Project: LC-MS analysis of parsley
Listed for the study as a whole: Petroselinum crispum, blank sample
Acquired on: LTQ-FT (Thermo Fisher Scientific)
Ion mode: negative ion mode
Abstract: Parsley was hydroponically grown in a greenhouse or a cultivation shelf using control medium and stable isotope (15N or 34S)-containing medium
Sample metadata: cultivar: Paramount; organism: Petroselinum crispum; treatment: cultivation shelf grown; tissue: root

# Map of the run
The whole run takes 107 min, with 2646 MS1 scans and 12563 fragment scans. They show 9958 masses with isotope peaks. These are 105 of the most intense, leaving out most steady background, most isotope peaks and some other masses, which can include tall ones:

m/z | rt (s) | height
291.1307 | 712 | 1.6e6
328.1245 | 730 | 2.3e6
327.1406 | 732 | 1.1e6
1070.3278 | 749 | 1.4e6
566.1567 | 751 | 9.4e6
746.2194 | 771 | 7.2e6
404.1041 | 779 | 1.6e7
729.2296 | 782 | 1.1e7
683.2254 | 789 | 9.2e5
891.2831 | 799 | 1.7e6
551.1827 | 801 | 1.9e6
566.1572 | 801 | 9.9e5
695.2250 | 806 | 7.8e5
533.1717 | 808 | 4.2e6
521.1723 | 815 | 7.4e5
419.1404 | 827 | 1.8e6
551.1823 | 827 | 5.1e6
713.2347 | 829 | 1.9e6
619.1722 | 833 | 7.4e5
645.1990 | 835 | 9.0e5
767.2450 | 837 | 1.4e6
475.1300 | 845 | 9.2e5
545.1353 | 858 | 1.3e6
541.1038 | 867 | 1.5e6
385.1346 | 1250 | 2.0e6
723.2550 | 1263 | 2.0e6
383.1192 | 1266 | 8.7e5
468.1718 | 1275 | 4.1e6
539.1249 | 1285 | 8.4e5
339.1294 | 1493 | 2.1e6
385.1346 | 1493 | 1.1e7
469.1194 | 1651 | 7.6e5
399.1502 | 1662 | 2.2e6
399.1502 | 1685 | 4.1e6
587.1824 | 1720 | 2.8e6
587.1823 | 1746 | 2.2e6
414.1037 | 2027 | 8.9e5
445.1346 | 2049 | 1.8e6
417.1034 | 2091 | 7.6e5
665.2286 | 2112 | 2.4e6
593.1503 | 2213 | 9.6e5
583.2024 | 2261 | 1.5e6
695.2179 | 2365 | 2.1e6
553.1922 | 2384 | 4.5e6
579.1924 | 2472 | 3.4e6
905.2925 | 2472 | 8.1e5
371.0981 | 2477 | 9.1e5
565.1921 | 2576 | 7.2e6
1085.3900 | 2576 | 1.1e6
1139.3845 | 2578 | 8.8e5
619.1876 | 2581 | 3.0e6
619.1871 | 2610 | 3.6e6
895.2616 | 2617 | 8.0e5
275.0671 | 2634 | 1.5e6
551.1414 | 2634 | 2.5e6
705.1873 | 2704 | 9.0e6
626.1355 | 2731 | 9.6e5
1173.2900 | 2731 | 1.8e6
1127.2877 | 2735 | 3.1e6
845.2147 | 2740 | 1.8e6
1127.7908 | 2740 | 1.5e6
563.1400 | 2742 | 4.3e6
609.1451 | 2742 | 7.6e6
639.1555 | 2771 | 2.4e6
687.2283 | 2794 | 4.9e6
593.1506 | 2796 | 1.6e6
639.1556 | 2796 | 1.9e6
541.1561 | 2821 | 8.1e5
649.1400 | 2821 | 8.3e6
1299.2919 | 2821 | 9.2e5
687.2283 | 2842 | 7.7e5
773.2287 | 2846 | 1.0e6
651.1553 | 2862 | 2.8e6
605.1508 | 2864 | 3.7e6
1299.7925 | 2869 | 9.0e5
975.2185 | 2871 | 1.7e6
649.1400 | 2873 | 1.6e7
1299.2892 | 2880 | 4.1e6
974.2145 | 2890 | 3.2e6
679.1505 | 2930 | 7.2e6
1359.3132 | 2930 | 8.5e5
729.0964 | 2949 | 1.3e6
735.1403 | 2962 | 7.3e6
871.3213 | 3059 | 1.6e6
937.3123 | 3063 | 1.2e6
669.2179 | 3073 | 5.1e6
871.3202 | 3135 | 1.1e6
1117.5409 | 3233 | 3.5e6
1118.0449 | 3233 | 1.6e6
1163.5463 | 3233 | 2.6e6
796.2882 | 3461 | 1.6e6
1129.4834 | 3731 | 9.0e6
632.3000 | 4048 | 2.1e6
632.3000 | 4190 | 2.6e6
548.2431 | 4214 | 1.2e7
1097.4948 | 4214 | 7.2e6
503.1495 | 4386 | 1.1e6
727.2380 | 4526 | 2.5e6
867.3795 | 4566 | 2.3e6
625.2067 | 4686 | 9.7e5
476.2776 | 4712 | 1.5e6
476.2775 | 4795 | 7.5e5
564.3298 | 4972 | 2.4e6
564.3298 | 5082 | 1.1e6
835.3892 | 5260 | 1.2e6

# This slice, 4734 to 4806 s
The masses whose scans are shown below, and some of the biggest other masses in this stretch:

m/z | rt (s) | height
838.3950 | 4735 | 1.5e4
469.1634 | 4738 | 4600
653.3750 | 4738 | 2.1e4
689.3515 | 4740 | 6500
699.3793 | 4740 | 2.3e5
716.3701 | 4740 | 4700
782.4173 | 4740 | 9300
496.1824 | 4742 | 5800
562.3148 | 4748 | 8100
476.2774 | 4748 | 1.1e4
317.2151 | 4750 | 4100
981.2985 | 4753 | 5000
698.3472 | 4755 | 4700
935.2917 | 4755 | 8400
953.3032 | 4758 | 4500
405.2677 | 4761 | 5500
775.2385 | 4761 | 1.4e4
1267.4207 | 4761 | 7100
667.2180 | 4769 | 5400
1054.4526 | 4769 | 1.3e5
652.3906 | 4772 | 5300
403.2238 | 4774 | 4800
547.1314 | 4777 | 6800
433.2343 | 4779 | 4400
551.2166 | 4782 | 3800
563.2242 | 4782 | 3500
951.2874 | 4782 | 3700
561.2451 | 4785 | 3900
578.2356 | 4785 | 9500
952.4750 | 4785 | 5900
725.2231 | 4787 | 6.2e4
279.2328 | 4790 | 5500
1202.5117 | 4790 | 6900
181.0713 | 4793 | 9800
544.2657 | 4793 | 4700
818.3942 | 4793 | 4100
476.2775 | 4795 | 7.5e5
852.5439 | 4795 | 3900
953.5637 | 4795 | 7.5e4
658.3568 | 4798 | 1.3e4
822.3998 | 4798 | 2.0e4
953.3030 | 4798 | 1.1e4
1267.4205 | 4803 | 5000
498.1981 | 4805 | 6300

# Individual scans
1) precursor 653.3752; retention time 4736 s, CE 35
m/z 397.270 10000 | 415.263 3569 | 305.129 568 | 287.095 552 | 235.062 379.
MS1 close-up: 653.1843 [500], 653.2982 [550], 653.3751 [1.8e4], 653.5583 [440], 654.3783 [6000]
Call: Best ion formula, uncertain: C31H57O14-. A better scan would help confirm this. Some main peaks are unassigned, so the spectrum may be mixed.

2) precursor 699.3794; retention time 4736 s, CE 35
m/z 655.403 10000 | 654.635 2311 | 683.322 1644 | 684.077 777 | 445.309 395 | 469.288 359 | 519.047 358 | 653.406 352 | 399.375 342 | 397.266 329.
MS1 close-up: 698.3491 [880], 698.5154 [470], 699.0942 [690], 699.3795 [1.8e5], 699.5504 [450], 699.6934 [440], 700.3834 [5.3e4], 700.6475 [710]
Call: Appears at about the same time as scan 1, and together they fit one molecule, C31H58O14, as [M-H]- there and [M+HCOO]- here. The ion is then C32H59O16-.

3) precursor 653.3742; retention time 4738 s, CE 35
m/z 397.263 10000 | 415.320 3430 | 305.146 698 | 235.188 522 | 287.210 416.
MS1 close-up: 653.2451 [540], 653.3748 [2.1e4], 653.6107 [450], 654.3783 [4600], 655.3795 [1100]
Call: Best ion formula, uncertain: C31H57O14-. A better scan would help confirm this.

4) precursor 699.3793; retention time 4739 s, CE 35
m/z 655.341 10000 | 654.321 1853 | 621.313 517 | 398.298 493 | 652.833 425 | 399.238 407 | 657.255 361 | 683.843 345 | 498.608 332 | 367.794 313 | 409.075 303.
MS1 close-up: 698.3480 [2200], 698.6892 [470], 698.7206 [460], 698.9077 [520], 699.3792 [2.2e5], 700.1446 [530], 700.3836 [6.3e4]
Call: Elutes with scan 1, and the two masses fit one molecule, C31H58O14, as [M-H]- there and [M+HCOO]- here. That would make the ion C32H59O16-.

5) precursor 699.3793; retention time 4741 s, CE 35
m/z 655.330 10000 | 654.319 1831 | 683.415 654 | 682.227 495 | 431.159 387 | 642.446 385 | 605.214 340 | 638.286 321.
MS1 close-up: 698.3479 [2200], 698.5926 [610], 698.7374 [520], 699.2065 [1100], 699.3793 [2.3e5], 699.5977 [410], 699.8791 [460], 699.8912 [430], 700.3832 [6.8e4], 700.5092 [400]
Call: Appears at about the same time as scan 1, and the two masses fit one molecule, C31H58O14, as [M-H]- there and [M+HCOO]- here. The ion is then C32H59O16-.

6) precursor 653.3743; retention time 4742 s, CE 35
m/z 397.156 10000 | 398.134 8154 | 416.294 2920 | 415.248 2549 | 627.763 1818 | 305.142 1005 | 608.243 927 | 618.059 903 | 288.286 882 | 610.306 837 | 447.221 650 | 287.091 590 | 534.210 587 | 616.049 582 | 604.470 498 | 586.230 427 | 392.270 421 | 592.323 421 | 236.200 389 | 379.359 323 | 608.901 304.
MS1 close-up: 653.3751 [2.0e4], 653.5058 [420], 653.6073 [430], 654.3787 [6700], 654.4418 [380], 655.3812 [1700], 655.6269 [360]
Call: Best ion formula, uncertain: C31H57O14-. A better scan would help confirm this. Some main peaks are unassigned, so the spectrum may be mixed.

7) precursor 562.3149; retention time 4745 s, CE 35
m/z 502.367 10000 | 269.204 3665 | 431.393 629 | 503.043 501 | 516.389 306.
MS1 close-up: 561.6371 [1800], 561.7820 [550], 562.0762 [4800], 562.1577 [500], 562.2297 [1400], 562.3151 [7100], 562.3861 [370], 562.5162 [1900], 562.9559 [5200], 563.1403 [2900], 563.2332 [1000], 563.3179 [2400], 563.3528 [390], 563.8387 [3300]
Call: Best ion formula, uncertain: C27H49NO9P-. Some main peaks are unassigned, so the spectrum may be mixed. The spectrum may be mixed.

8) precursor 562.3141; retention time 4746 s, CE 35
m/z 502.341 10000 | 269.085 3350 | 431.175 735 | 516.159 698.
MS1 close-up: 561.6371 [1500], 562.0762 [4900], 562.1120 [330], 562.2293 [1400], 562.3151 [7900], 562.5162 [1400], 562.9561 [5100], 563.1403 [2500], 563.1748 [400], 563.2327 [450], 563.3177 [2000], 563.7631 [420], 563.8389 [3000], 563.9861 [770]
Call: Ranked ion formulas (unconfirmed): C27H49NO9P-, score 0.81. Top candidate: [M-H]- of C27H50NO9P. The spectrum may be mixed.

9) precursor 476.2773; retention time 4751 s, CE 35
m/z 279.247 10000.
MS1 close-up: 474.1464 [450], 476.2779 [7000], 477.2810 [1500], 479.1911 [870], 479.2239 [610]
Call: Likely the lipid LPE 18:2 (C23H44NO7P, [M-H]-). A better scan would help confirm this. Confidence 0.70.

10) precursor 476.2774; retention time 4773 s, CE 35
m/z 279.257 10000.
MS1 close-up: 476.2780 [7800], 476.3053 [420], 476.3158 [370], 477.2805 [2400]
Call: C23H43NO7P-; most likely C23H44NO7P as [M-H]-. No structure assigned. Confidence 0.92. Class: Glycerophospholipids. A better scan would help confirm this.

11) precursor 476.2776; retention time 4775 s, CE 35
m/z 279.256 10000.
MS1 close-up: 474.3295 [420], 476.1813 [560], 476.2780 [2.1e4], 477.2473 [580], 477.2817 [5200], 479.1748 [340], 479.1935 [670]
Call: C23H43NO7P-; most likely C23H44NO7P as [M-H]-. No structure assigned. Confidence 0.92. Class: Glycerophospholipids. A better scan would help confirm this.

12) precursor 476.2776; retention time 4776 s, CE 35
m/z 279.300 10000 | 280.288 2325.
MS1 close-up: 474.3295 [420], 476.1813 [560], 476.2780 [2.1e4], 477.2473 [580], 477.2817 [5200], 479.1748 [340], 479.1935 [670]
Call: The ion is C23H43NO7P-. A better scan would help confirm this.

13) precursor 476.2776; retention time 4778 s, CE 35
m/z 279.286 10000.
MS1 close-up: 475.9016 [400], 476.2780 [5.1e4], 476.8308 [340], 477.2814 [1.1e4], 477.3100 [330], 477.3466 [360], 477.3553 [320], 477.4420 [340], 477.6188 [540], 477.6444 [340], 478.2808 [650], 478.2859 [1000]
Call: The ion is C23H43NO7P-. A better scan would help confirm this. Some main peaks are unassigned, so the spectrum may be mixed.

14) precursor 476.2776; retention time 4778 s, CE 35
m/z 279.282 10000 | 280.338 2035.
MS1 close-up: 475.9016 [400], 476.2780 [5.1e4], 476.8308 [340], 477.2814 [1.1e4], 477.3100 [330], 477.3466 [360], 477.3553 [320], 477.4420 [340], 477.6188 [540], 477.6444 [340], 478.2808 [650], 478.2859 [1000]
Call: The ion is C23H43NO7P-. A better scan would help confirm this.

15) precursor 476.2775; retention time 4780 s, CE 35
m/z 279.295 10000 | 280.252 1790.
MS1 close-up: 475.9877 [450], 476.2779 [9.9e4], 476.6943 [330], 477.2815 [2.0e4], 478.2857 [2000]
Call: The ion is C23H43NO7P-. A better scan would help confirm this.

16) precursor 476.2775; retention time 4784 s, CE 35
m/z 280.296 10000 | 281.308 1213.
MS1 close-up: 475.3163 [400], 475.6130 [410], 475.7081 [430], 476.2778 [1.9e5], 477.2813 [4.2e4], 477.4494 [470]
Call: The ion is C23H43NO7P-. A better scan would help confirm this.

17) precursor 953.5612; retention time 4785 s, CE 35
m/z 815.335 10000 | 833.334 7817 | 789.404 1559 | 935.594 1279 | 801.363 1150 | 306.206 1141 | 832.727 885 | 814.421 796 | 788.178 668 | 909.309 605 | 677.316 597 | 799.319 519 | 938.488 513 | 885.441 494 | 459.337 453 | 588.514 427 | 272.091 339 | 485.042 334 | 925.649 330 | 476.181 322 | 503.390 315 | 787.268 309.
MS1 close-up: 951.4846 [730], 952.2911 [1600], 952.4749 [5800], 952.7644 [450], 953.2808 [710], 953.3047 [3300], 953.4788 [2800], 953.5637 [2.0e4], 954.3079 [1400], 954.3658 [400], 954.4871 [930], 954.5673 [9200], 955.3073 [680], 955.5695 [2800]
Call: Best ion formula, uncertain: C46H87N2O14P2-. Another ion of the same compound would help confirm this. Some main peaks are unassigned, so the spectrum may be mixed.

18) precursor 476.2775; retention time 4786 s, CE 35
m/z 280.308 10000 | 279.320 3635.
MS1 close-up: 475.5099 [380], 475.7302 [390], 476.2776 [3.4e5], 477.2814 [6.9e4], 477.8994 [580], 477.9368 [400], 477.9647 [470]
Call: The ion is C23H43NO7P-. A better scan would help confirm this. Some main peaks are unassigned, so the spectrum may be mixed.

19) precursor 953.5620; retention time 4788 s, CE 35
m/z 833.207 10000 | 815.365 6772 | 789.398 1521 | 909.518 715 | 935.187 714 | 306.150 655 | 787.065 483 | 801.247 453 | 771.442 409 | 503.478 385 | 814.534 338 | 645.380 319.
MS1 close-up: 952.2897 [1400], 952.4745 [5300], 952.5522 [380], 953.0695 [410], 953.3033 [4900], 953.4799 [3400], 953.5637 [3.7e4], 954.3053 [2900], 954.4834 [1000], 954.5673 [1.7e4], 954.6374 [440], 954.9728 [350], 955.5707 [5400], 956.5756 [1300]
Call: Best ion formula, uncertain: C46H87N2O14P2-. Another ion of the same compound would help confirm this. Some main peaks are unassigned, so the spectrum may be mixed.

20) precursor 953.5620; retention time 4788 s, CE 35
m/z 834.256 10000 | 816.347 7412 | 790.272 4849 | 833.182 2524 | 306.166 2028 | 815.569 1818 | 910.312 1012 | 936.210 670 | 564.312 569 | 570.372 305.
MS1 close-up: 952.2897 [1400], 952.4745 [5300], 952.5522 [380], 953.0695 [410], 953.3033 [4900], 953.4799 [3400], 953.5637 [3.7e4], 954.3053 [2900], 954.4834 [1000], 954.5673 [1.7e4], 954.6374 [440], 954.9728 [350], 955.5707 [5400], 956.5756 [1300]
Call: Best ion formula, uncertain: C46H87N2O14P2-. Another ion of the same compound would help confirm this. Some main peaks are unassigned, so the spectrum may be mixed.

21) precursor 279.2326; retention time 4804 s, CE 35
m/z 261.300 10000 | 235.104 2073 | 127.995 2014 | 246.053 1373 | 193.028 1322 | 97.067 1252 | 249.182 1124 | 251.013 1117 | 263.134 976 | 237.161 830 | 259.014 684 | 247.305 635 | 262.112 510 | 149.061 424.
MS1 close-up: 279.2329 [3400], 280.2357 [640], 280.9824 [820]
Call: Best ion formula, uncertain: C18H31O2-. A better scan would help confirm this. Some main peaks are unassigned, so the spectrum may be mixed.

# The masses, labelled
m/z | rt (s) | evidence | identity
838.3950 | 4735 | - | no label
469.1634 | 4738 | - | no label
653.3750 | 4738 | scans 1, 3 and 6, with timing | probably [M-H]- of the molecule that gives 699.3793 (tentatively C31H58O14)
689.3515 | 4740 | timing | probably [M+Cl]- of the molecule that gives 699.3793 (tentatively C31H58O14)
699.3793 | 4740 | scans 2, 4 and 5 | tentatively C32H59O16- (the spectrum may be mixed), which with 653.3750, 689.3515 and 716.3701 fits [M+HCOO]- of C31H58O14
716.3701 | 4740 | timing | probably [M+NO3]- of the molecule that gives 699.3793 (tentatively C31H58O14)
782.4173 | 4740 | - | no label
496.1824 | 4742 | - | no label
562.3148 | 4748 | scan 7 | tentatively C27H49NO9P- (the spectrum may be mixed)
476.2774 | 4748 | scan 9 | likely LPE 18:2, C23H44NO7P [M-H]-
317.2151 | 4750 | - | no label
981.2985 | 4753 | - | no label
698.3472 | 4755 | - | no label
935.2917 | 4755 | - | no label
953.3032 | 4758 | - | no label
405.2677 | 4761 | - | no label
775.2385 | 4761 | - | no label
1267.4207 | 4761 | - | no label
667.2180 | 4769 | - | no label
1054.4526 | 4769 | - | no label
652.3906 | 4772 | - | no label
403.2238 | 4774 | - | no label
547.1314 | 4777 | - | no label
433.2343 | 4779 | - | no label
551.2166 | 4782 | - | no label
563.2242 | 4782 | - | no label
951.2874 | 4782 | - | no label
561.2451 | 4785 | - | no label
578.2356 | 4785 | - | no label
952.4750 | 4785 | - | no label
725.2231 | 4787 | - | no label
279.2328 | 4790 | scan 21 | tentatively C18H31O2- (the spectrum may be mixed)
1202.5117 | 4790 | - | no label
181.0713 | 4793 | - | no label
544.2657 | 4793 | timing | probably [M-H+HCOONa]- of the molecule that gives 476.2775 (C23H44NO7P)
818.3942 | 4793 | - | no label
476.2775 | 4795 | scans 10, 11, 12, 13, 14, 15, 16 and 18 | probably C23H44NO7P [M-H]-
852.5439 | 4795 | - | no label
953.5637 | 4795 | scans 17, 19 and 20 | tentatively C46H87N2O14P2- (the spectrum may be mixed)
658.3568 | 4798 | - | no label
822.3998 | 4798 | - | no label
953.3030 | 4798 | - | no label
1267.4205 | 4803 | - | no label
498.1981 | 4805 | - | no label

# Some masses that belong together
- At 4740 s, 4 masses probably come from one molecule, C31H58O14: 699.3793 [M+HCOO]-, 653.3750 [M-H]-, 689.3515 [M+Cl]- and 716.3701 [M+NO3]-.
- At 4795 s, 2 masses probably come from one molecule, C23H44NO7P: 476.2775 [M-H]- and 544.2657 [M-H+HCOONa]-.